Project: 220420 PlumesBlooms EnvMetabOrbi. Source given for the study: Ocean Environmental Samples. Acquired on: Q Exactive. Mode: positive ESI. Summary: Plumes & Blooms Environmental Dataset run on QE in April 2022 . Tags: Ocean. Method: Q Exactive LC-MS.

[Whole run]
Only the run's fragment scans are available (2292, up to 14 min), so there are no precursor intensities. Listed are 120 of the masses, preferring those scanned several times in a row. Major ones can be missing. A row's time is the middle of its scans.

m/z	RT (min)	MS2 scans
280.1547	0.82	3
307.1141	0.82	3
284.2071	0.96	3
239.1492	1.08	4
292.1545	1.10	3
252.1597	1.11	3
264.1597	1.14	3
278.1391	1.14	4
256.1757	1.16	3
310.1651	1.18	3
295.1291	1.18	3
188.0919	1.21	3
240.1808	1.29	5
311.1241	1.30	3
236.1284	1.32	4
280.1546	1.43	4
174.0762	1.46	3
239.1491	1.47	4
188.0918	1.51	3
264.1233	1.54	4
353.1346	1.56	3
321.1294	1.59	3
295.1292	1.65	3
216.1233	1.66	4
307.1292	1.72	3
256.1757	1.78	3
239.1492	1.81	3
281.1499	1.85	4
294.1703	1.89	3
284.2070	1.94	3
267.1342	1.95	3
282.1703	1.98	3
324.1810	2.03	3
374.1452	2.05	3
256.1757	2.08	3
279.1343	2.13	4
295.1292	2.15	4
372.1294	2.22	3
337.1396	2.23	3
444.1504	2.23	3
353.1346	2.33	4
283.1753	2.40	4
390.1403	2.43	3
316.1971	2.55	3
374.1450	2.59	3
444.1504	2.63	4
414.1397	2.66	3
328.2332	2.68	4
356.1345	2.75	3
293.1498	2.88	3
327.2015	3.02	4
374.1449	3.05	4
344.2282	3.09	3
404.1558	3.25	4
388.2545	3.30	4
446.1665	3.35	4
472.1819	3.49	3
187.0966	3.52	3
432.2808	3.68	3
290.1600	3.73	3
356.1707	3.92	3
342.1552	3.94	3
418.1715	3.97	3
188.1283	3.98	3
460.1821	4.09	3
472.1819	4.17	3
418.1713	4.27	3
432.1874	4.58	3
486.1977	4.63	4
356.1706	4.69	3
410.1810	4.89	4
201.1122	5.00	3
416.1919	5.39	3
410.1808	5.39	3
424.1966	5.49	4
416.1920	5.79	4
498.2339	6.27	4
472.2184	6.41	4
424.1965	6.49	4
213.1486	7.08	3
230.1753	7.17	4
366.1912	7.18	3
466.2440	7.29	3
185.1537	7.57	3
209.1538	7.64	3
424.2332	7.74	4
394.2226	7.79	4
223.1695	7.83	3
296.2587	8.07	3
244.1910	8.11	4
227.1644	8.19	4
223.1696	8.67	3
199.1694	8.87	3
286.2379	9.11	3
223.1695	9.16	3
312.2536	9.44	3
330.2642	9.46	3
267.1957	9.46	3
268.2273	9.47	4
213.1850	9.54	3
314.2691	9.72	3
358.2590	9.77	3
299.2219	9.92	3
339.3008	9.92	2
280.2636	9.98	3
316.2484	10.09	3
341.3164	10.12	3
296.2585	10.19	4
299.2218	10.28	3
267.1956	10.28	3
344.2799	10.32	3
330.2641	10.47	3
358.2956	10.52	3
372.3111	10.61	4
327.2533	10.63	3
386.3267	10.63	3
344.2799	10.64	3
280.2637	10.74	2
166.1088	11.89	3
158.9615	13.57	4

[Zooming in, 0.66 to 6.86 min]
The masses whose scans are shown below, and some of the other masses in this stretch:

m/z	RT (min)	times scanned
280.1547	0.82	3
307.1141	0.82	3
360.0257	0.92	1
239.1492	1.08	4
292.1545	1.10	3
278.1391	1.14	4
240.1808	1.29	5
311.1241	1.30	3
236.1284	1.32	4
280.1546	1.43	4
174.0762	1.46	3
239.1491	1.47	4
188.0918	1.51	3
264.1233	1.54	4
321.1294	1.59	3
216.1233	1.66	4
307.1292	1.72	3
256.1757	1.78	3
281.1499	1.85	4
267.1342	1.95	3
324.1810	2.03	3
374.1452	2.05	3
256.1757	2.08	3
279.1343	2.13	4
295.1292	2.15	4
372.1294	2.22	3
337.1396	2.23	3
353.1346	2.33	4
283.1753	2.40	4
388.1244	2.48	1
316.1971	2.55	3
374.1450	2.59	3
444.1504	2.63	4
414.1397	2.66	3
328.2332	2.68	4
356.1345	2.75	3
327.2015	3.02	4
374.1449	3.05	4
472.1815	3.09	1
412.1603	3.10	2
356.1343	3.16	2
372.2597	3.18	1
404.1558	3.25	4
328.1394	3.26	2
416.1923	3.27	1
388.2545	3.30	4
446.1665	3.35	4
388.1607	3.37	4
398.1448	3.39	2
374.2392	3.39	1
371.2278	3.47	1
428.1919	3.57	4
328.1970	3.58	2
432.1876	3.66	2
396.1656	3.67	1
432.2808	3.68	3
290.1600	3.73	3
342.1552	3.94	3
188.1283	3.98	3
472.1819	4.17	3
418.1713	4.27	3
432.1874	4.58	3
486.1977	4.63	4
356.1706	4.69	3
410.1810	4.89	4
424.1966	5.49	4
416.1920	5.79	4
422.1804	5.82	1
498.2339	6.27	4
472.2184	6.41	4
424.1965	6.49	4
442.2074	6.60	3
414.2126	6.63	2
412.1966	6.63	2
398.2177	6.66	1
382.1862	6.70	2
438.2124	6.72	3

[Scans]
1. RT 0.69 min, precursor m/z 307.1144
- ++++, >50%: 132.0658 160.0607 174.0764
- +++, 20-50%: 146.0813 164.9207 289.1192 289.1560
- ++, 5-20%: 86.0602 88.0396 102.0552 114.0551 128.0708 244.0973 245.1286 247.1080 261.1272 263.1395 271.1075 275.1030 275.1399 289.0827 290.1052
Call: Ion C11H19N2O8+, likely [M+H]+ of C11H18N2O8; structure open. Estimated probability 0.98.
Peak formulas, by exact mass: m/z 86.0602 C4H8NO+; m/z 88.0396 C3H6NO2+; m/z 102.0552 C4H8NO2+; m/z 114.0551 C5H8NO2+; m/z 128.0708 C6H10NO2+; m/z 132.0658 C5H10NO3+; m/z 146.0813 C6H12NO3+; m/z 160.0607 C6H10NO4+; m/z 174.0764 C7H12NO4+

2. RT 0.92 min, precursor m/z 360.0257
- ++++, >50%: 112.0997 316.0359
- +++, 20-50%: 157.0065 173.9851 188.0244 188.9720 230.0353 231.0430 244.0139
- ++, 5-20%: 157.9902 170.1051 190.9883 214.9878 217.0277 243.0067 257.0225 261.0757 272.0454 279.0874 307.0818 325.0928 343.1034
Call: Reads as iron adduct ion (FeC11H16N2O8+). Estimated probability 0.77.

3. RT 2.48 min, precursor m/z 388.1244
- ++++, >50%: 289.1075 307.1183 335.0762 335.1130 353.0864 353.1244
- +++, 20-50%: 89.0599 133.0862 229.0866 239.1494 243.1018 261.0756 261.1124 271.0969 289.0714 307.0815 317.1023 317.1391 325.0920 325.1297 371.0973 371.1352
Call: Ion C16H22NO10+, likely [M+NH4]+ of C16H18O10; structure open. Estimated probability 0.93.
Peak formulas, by exact mass: m/z 89.0599 C4H9O2+; m/z 133.0862 C6H13O3+; m/z 229.0866 C14H13O3+; m/z 243.1018 C15H15O3+; m/z 261.0756 C14H13O5+; m/z 261.1124 C15H17O4+; m/z 289.0714 C15H13O6+; m/z 307.0815 C15H15O7+; m/z 325.0920 C15H17O8+ loss of CH5NO2; m/z 335.0762 C16H15O8+ loss of 2 H2O + NH3; m/z 353.0864 C16H17O9+ loss of H2O + NH3; m/z 371.0973 C16H19O10+ loss of NH3

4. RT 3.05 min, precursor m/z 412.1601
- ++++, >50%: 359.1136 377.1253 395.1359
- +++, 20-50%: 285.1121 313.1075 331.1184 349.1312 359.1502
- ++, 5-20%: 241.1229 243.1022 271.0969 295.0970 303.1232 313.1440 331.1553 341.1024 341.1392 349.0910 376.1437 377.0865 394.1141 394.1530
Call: Ion C19H26NO9+, likely [M+NH4]+ of C19H22O9; structure open.

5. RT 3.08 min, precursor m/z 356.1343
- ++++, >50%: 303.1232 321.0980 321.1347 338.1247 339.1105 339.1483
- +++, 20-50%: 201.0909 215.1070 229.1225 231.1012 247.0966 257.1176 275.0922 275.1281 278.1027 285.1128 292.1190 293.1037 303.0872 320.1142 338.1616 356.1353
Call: Ion formula C16H22NO8+; adduct and structure open. Estimated probability 0.94.
Peak formulas, by exact mass: m/z 201.0909 C13H13O2+; m/z 215.1070 C14H15O2+; m/z 229.1225 C15H17O2+; m/z 231.1012 C14H15O3+; m/z 247.0966 C14H15O4+; m/z 275.0922 C15H15O5+; m/z 278.1027 C14H16NO5+ loss of C2H6O3; m/z 292.1190 C15H18NO5+ loss of CH2O2 + H2O; m/z 303.0872 C16H15O6+ loss of 2 H2O + NH3; m/z 320.1142 C16H18NO6+ loss of 2 H2O; m/z 321.0980 C16H17O7+ loss of H2O + NH3; m/z 338.1247 C16H20NO7+ loss of H2O; m/z 356.1353 C16H22NO8+ (precursor)

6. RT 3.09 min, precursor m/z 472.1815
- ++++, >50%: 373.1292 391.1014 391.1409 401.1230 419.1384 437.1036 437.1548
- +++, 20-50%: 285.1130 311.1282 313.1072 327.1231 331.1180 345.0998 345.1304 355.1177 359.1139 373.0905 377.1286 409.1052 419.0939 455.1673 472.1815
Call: Ion C21H30NO11+, likely [M+NH4]+ of C21H26O11; structure open.

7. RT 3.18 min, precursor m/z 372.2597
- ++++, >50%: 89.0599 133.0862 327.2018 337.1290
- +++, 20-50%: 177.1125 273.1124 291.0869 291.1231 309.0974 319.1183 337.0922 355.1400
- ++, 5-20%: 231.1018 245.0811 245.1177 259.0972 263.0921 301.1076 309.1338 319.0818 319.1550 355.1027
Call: Tentative composition C16H38NO8+. This scan alone may not settle the call. Much of the strong signal is not assigned to this ion.

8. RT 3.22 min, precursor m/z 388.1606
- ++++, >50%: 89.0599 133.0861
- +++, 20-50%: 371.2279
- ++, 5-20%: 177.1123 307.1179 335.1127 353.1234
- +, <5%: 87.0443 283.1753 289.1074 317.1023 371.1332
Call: Ion C17H26NO9+, likely [M+NH4]+ of C17H22O9; structure open. Estimated probability 0.86.
Peak formulas, by exact mass: m/z 87.0443 C4H7O2+; m/z 89.0599 C4H9O2+; m/z 133.0861 C6H13O3+; m/z 177.1123 C8H17O4+; m/z 289.1074 C16H17O5+; m/z 307.1179 C16H19O6+; m/z 335.1127 C17H19O7+ loss of 2 H2O + NH3; m/z 353.1234 C17H21O8+ loss of H2O + NH3

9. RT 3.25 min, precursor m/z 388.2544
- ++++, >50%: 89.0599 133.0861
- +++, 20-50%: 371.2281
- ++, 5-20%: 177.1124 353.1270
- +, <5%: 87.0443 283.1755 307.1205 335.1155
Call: [M+NH4]+ of C16H34O9, probably Octaethylene glycol, OCCOCCOCCOCCOCCOCCOCCOCCO. Estimated probability 0.90.
Peak formulas, by exact mass: m/z 87.0443 C4H7O2+; m/z 89.0599 C4H9O2+ (*CCOCCO); m/z 133.0861 C6H13O3+ (*CCOCCOCCO); m/z 177.1124 C8H17O4+ (*CCOCCOCCOCCO); m/z 371.2281 C16H35O9+ loss of NH3
Candidates for C16H34O9 [M+NH4]+, with the chance of each: Octaethylene glycol, OCCOCCOCCOCCOCCOCCOCCOCCO (0.90); not listed (0.10)

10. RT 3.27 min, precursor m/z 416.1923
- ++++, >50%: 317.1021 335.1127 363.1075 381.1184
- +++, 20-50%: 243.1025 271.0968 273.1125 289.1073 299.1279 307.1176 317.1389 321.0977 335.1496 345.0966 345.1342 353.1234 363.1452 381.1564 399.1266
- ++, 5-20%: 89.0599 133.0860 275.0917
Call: Ion C19H30NO9+, likely [M+NH4]+ of C19H26O9; structure open. Estimated probability 0.97.
Peak formulas, by exact mass: m/z 89.0599 C4H9O2+; m/z 133.0860 C6H13O3+; m/z 271.0968 C16H15O4+; m/z 273.1125 C16H17O4+; m/z 289.1073 C16H17O5+; m/z 299.1279 C18H19O4+; m/z 307.1176 C16H19O6+; m/z 317.1021 C17H17O6+; m/z 317.1389 C18H21O5+; m/z 321.0977 C16H17O7+; m/z 335.1127 C17H19O7+; m/z 335.1496 C18H23O6+; m/z 345.1342 C19H21O6+; m/z 353.1234 C17H21O8+; m/z 363.1452 C19H23O7+ loss of 2 H2O + NH3

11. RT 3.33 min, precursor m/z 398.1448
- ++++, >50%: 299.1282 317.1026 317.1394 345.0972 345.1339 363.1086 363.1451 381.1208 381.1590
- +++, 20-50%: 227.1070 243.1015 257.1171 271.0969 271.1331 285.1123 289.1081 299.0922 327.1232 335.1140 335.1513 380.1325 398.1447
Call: Ion formula C18H24NO9+; adduct and structure open. Estimated probability 0.95.
Peak formulas, by exact mass: m/z 227.1070 C15H15O2+; m/z 243.1015 C15H15O3+; m/z 257.1171 C16H17O3+; m/z 271.0969 C16H15O4+; m/z 271.1331 C17H19O3+; m/z 285.1123 C17H17O4+; m/z 289.1081 C16H17O5+; m/z 299.0922 C17H15O5+; m/z 317.1026 C17H17O6+; m/z 345.0972 C18H17O7+ loss of 2 H2O + NH3; m/z 363.1086 C18H19O8+ loss of H2O + NH3; m/z 398.1447 C18H24NO9+ (precursor)

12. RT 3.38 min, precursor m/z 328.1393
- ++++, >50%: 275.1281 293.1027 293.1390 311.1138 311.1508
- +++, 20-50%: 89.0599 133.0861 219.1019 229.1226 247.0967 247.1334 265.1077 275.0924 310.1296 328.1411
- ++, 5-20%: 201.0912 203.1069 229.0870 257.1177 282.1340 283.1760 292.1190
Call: Ion formula C15H22NO7+; adduct and structure open. Estimated probability 1.00.
Peak formulas, by exact mass: m/z 89.0599 C4H9O2+; m/z 133.0861 C6H13O3+; m/z 201.0912 C13H13O2+; m/z 203.1069 C13H15O2+; m/z 219.1019 C13H15O3+; m/z 229.0870 C14H13O3+; m/z 247.0967 C14H15O4+; m/z 265.1077 C14H17O5+ loss of CH5NO2; m/z 275.0924 C15H15O5+ loss of 2 H2O + NH3; m/z 282.1340 C14H20NO5+ loss of CH2O2; m/z 292.1190 C15H18NO5+ loss of 2 H2O; m/z 293.1027 C15H17O6+ loss of H2O + NH3; m/z 310.1296 C15H20NO6+ loss of H2O; m/z 311.1138 C15H19O7+ loss of NH3; m/z 328.1411 C15H22NO7+ (precursor)

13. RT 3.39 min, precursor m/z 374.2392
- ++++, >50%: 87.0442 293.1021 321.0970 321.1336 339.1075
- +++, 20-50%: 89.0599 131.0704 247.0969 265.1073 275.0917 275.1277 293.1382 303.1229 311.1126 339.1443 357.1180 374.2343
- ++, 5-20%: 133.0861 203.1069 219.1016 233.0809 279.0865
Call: Ion formula C15H36NO9+; adduct and structure open. This scan alone may not settle the call. Much of the strong signal is not assigned to this ion.

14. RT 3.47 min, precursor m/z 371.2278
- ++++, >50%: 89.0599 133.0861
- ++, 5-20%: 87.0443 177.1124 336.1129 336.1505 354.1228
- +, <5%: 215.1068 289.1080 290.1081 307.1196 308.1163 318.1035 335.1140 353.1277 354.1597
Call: Tentatively Octaethylene glycol, OCCOCCOCCOCCOCCOCCOCCOCCO (C16H34O9, [M+H]+). Estimated probability 0.65.
Peak formulas, by exact mass: m/z 87.0443 C4H7O2+; m/z 89.0599 C4H9O2+; m/z 133.0861 C6H13O3+; m/z 177.1124 C8H17O4+
Candidates for C16H34O9 [M+H]+, with the chance of each: Octaethylene glycol, OCCOCCOCCOCCOCCOCCOCCOCCO (0.65); not listed (0.35)

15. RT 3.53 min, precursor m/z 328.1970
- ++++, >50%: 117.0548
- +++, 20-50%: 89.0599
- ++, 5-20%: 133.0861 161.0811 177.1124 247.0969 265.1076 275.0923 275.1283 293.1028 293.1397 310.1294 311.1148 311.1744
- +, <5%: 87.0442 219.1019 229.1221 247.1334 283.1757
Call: Tentatively COC(=O)COCCOCCOCCOCCOCCO or a related isomer (C13H26O8, [M+NH4]+). Estimated probability 0.52.
Peak formulas, by exact mass: m/z 89.0599 C4H9O2+; m/z 117.0548 C5H9O3+; m/z 133.0861 C6H13O3+; m/z 161.0811 C7H13O4+; m/z 177.1124 C8H17O4+
Candidates for C13H26O8 [M+NH4]+, with the chance of each: COC(=O)COCCOCCOCCOCCOCCO (0.24); not listed (0.76)

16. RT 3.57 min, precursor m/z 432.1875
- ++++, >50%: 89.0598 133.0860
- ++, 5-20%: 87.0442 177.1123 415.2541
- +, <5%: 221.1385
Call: Tentative composition C19H30NO10+. Estimated probability 0.81.
Peak formulas, by exact mass: m/z 87.0442 C4H7O2+; m/z 89.0598 C4H9O2+; m/z 133.0860 C6H13O3+; m/z 177.1123 C8H17O4+

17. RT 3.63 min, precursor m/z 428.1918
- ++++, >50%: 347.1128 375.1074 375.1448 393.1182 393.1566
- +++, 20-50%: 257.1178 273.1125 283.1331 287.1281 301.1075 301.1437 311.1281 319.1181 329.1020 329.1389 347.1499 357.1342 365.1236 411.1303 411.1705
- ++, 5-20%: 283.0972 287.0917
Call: Ion C20H30NO9+, likely [M+NH4]+ of C20H26O9; structure open. Estimated probability 0.97.
Peak formulas, by exact mass: m/z 283.0972 C17H15O4+; m/z 283.1331 C18H19O3+; m/z 287.1281 C17H19O4+; m/z 301.1075 C17H17O5+; m/z 301.1437 C18H21O4+; m/z 311.1281 C19H19O4+; m/z 319.1181 C17H19O6+; m/z 329.1020 C18H17O6+; m/z 329.1389 C19H21O5+; m/z 347.1128 C18H19O7+; m/z 347.1499 C19H23O6+; m/z 357.1342 C20H21O6+; m/z 365.1236 C18H21O8+; m/z 375.1448 C20H23O7+ loss of 2 H2O + NH3

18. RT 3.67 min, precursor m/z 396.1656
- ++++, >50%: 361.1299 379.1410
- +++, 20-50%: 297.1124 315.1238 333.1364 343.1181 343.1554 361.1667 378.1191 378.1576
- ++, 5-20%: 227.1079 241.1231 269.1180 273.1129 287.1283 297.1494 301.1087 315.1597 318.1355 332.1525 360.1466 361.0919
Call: Neutral losses: H2O + NH3 to 361.1299.

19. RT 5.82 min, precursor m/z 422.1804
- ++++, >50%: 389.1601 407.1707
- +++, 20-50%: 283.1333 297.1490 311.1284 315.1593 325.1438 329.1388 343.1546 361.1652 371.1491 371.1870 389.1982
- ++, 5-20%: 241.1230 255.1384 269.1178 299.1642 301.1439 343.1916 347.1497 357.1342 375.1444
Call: Tentative composition C19H29NNaO8+. This ion alone may not settle the call.

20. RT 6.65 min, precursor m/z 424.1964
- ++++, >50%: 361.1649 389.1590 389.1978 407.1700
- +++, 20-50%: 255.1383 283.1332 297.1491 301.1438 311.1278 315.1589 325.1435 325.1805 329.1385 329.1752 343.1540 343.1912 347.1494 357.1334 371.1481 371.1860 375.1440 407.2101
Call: Ion C21H30NO8+, likely [M+NH4]+ of C21H26O8; structure open. Estimated probability 0.95.
Peak formulas, by exact mass: m/z 255.1383 C17H19O2+; m/z 283.1332 C18H19O3+; m/z 297.1491 C19H21O3+; m/z 301.1438 C18H21O4+; m/z 311.1278 C19H19O4+; m/z 315.1589 C19H23O4+; m/z 325.1435 C20H21O4+; m/z 329.1385 C19H21O5+; m/z 329.1752 C20H25O4+ loss of CH5NO4; m/z 343.1540 C20H23O5+; m/z 347.1494 C19H23O6+ loss of C2H7NO2; m/z 357.1334 C20H21O6+; m/z 361.1649 C20H25O6+ loss of CH5NO2; m/z 375.1440 C20H23O7+; m/z 389.1590 C21H25O7+ loss of H2O + NH3; m/z 407.1700 C21H27O8+ loss of NH3

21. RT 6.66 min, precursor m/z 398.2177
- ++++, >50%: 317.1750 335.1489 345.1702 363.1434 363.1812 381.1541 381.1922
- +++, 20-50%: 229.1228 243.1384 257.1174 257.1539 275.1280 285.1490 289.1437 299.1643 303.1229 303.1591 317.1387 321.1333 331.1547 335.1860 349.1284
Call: Ion C20H32NO7+, likely [M+NH4]+ of C20H28O7; structure open. Estimated probability 0.99.
Peak formulas, by exact mass: m/z 257.1539 C17H21O2+; m/z 285.1490 C18H21O3+; m/z 289.1437 C17H21O4+; m/z 299.1643 C19H23O3+; m/z 303.1229 C17H19O5+; m/z 303.1591 C18H23O4+; m/z 317.1387 C18H21O5+; m/z 317.1750 C19H25O4+; m/z 321.1333 C17H21O6+; m/z 331.1547 C19H23O5+; m/z 335.1489 C18H23O6+; m/z 335.1860 C19H27O5+ loss of CH5NO2; m/z 345.1702 C20H25O5+ loss of 2 H2O + NH3; m/z 363.1812 C20H27O6+ loss of H2O + NH3; m/z 381.1922 C20H29O7+ loss of NH3

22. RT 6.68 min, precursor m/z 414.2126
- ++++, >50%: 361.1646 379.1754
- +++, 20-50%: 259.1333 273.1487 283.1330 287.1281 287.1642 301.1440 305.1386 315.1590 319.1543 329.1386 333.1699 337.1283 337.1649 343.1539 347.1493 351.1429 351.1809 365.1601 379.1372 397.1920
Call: Ion C20H32NO8+, likely [M+NH4]+ of C20H28O8; structure open. Estimated probability 0.99.
Peak formulas, by exact mass: m/z 273.1487 C17H21O3+; m/z 283.1330 C18H19O3+; m/z 287.1281 C17H19O4+; m/z 287.1642 C18H23O3+; m/z 301.1440 C18H21O4+; m/z 305.1386 C17H21O5+; m/z 315.1590 C19H23O4+; m/z 319.1543 C18H23O5+; m/z 329.1386 C19H21O5+; m/z 333.1699 C19H25O5+; m/z 337.1283 C17H21O7+; m/z 337.1649 C18H25O6+ loss of C2H7NO2; m/z 343.1539 C20H23O5+; m/z 347.1493 C19H23O6+; m/z 351.1809 C19H27O6+ loss of CH5NO2; m/z 361.1646 C20H25O6+ loss of 2 H2O + NH3; m/z 365.1601 C19H25O7+; m/z 379.1754 C20H27O7+ loss of H2O + NH3

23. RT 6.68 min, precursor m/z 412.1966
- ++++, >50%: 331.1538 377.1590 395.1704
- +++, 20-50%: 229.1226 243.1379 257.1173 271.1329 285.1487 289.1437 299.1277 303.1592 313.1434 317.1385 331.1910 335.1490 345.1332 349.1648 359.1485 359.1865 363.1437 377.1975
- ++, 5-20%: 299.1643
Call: Ion C20H30NO8+, likely [M+NH4]+ of C20H26O8; structure open. Estimated probability 0.96.
Peak formulas, by exact mass: m/z 229.1226 C15H17O2+; m/z 243.1379 C16H19O2+; m/z 271.1329 C17H19O3+; m/z 285.1487 C18H21O3+; m/z 289.1437 C17H21O4+; m/z 299.1277 C18H19O4+; m/z 299.1643 C19H23O3+; m/z 303.1592 C18H23O4+; m/z 313.1434 C19H21O4+; m/z 317.1385 C18H21O5+; m/z 331.1538 C19H23O5+; m/z 335.1490 C18H23O6+ loss of C2H7NO2; m/z 345.1332 C19H21O6+; m/z 349.1648 C19H25O6+ loss of CH5NO2; m/z 359.1485 C20H23O6+ loss of 2 H2O + NH3; m/z 363.1437 C19H23O7+; m/z 377.1590 C20H25O7+ loss of H2O + NH3; m/z 395.1704 C20H27O8+ loss of NH3

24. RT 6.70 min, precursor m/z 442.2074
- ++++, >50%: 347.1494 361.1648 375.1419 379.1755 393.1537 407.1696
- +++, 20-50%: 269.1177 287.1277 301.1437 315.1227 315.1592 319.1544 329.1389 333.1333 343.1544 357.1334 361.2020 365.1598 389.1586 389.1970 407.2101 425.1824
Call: Ion C21H32NO9+, likely [M+NH4]+ of C21H28O9; structure open. Estimated probability 0.96.
Peak formulas, by exact mass: m/z 301.1437 C18H21O4+; m/z 315.1227 C18H19O5+; m/z 315.1592 C19H23O4+; m/z 319.1544 C18H23O5+; m/z 329.1389 C19H21O5+; m/z 333.1333 C18H21O6+; m/z 343.1544 C20H23O5+; m/z 347.1494 C19H23O6+; m/z 357.1334 C20H21O6+; m/z 361.1648 C20H25O6+; m/z 365.1598 C19H25O7+ loss of C2H7NO2; m/z 379.1755 C20H27O7+ loss of CH5NO2; m/z 407.1696 C21H27O8+ loss of H2O + NH3; m/z 425.1824 C21H29O9+ loss of NH3

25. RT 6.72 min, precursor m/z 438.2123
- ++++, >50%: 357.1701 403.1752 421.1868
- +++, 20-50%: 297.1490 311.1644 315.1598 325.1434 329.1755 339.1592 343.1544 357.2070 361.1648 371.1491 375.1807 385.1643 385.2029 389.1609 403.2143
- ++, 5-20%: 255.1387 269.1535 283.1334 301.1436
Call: Ion C22H32NO8+, likely [M+NH4]+ of C22H28O8; structure open. Estimated probability 0.97.
Peak formulas, by exact mass: m/z 255.1387 C17H19O2+; m/z 269.1535 C18H21O2+; m/z 297.1490 C19H21O3+; m/z 301.1436 C18H21O4+; m/z 311.1644 C20H23O3+; m/z 315.1598 C19H23O4+; m/z 325.1434 C20H21O4+; m/z 329.1755 C20H25O4+; m/z 339.1592 C21H23O4+; m/z 343.1544 C20H23O5+; m/z 357.1701 C21H25O5+; m/z 361.1648 C20H25O6+ loss of C2H7NO2; m/z 371.1491 C21H23O6+; m/z 375.1807 C21H27O6+ loss of CH5NO2; m/z 385.1643 C22H25O6+ loss of 2 H2O + NH3; m/z 389.1609 C21H25O7+; m/z 403.1752 C22H27O7+ loss of H2O + NH3; m/z 421.1868 C22H29O8+ loss of NH3

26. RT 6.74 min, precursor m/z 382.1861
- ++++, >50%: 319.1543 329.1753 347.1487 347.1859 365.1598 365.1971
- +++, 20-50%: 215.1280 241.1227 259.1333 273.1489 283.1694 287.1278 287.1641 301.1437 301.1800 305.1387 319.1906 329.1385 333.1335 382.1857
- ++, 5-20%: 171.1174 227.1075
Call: Ion C19H28NO7+, likely [M+NH4]+ of C19H24O7; structure open. Estimated probability 0.95.
Peak formulas, by exact mass: m/z 171.1174 C13H15+; m/z 215.1280 C11H19O4+; m/z 241.1227 C16H17O2+; m/z 259.1333 C16H19O3+; m/z 273.1489 C17H21O3+; m/z 287.1278 C17H19O4+; m/z 287.1641 C18H23O3+ loss of CH5NO4; m/z 301.1437 C18H21O4+; m/z 305.1387 C17H21O5+ loss of C2H7NO2; m/z 319.1543 C18H23O5+ loss of CH5NO2; m/z 329.1385 C19H21O5+ loss of 2 H2O + NH3; m/z 333.1335 C18H21O6+; m/z 347.1487 C19H23O6+ loss of H2O + NH3; m/z 365.1598 C19H25O7+ loss of NH3; m/z 382.1857 C19H28NO7+ (precursor)

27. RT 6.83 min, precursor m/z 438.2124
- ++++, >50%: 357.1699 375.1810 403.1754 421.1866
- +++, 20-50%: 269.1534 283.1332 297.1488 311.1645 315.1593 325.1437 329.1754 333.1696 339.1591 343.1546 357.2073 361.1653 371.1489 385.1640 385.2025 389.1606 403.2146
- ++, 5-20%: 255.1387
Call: Ion C22H32NO8+, likely [M+NH4]+ of C22H28O8; structure open. Estimated probability 0.96.
Peak formulas, by exact mass: m/z 255.1387 C17H19O2+; m/z 269.1534 C18H21O2+; m/z 297.1488 C19H21O3+; m/z 311.1645 C20H23O3+; m/z 315.1593 C19H23O4+; m/z 325.1437 C20H21O4+; m/z 329.1754 C20H25O4+; m/z 333.1696 C19H25O5+; m/z 339.1591 C21H23O4+; m/z 343.1546 C20H23O5+; m/z 357.1699 C21H25O5+; m/z 361.1653 C20H25O6+ loss of C2H7NO2; m/z 371.1489 C21H23O6+; m/z 375.1810 C21H27O6+ loss of CH5NO2; m/z 385.1640 C22H25O6+ loss of 2 H2O + NH3; m/z 389.1606 C21H25O7+; m/z 403.1754 C22H27O7+ loss of H2O + NH3; m/z 421.1866 C22H29O8+ loss of NH3

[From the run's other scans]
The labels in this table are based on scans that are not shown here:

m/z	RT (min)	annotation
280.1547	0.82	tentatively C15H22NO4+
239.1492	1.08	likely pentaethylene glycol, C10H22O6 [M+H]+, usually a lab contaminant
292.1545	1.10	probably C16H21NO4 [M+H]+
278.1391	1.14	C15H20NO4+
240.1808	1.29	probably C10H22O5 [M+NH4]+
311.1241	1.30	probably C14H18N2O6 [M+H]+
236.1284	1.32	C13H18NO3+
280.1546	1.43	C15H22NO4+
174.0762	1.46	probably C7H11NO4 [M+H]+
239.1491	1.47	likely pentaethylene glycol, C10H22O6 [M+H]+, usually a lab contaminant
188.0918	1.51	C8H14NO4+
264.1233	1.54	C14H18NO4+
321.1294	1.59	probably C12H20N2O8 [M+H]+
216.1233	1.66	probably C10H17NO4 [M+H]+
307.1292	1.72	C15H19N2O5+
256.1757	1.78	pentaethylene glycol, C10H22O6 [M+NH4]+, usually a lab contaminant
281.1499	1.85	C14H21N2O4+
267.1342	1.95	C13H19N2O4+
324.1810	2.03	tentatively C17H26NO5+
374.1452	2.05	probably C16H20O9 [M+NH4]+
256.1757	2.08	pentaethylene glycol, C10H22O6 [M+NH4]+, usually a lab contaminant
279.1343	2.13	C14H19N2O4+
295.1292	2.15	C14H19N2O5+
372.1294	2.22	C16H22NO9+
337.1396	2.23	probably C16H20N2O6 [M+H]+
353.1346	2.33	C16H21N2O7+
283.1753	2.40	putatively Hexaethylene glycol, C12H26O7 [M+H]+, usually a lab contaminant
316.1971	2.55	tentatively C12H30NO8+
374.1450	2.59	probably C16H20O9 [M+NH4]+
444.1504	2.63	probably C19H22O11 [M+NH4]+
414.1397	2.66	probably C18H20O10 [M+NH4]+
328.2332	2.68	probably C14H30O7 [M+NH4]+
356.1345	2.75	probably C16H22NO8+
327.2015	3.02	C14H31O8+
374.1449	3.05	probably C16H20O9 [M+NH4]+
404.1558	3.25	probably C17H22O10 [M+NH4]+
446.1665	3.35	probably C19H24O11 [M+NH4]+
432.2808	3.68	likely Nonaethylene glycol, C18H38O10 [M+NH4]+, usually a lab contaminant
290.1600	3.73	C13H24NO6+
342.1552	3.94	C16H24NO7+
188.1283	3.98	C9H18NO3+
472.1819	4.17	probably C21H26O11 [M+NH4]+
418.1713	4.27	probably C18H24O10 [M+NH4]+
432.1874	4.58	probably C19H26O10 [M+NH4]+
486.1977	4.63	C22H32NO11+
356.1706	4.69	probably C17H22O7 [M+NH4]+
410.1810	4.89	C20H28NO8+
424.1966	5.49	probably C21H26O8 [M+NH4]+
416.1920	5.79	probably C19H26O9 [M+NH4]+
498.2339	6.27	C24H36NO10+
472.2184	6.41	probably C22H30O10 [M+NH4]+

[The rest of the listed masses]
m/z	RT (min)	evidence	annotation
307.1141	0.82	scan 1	probably C11H18N2O8 [M+H]+
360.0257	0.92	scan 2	probably an iron adduct ion
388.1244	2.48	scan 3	probably C16H18O10 [M+NH4]+
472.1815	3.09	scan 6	probably C21H26O11 [M+NH4]+
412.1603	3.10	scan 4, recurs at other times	probably C19H22O9 [M+NH4]+ (perhaps background, or a peak's tail)
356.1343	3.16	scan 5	C16H22NO8+
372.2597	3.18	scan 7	tentatively C16H38NO8+ (the spectrum may be mixed)
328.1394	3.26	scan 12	C15H22NO7+
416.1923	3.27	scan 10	probably C19H26O9 [M+NH4]+
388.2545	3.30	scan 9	likely Octaethylene glycol, C16H34O9 [M+NH4]+, usually a lab contaminant
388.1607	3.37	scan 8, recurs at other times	probably C17H22O9 [M+NH4]+ (perhaps background, or a peak's tail)
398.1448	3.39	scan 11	C18H24NO9+
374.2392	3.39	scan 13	probably C15H36NO9+ (the spectrum may be mixed)
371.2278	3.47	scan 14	tentatively Octaethylene glycol, C16H34O9 [M+H]+, usually a lab contaminant
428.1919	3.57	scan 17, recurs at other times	probably C20H26O9 [M+NH4]+ (perhaps background, or a peak's tail)
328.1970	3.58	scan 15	tentatively COC(=O)COCCOCCOCCOCCOCCO or an isomer, C13H26O8 [M+NH4]+, usually a lab contaminant
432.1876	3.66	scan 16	tentatively C19H30NO10+
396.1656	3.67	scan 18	unknown
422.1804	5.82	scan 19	tentatively C19H29NNaO8+
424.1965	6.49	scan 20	probably C21H26O8 [M+NH4]+
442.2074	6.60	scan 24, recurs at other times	probably C21H28O9 [M+NH4]+ (perhaps background, or a peak's tail)
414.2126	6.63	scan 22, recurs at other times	probably C20H28O8 [M+NH4]+ (perhaps background, or a peak's tail)
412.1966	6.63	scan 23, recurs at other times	probably C20H26O8 [M+NH4]+ (perhaps background, or a peak's tail)
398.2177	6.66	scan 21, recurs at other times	probably C20H28O7 [M+NH4]+ (perhaps background, or a peak's tail)
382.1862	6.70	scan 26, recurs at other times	probably C19H24O7 [M+NH4]+ (perhaps background, or a peak's tail)
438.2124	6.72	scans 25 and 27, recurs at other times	probably C22H28O8 [M+NH4]+ (perhaps background, or a peak's tail)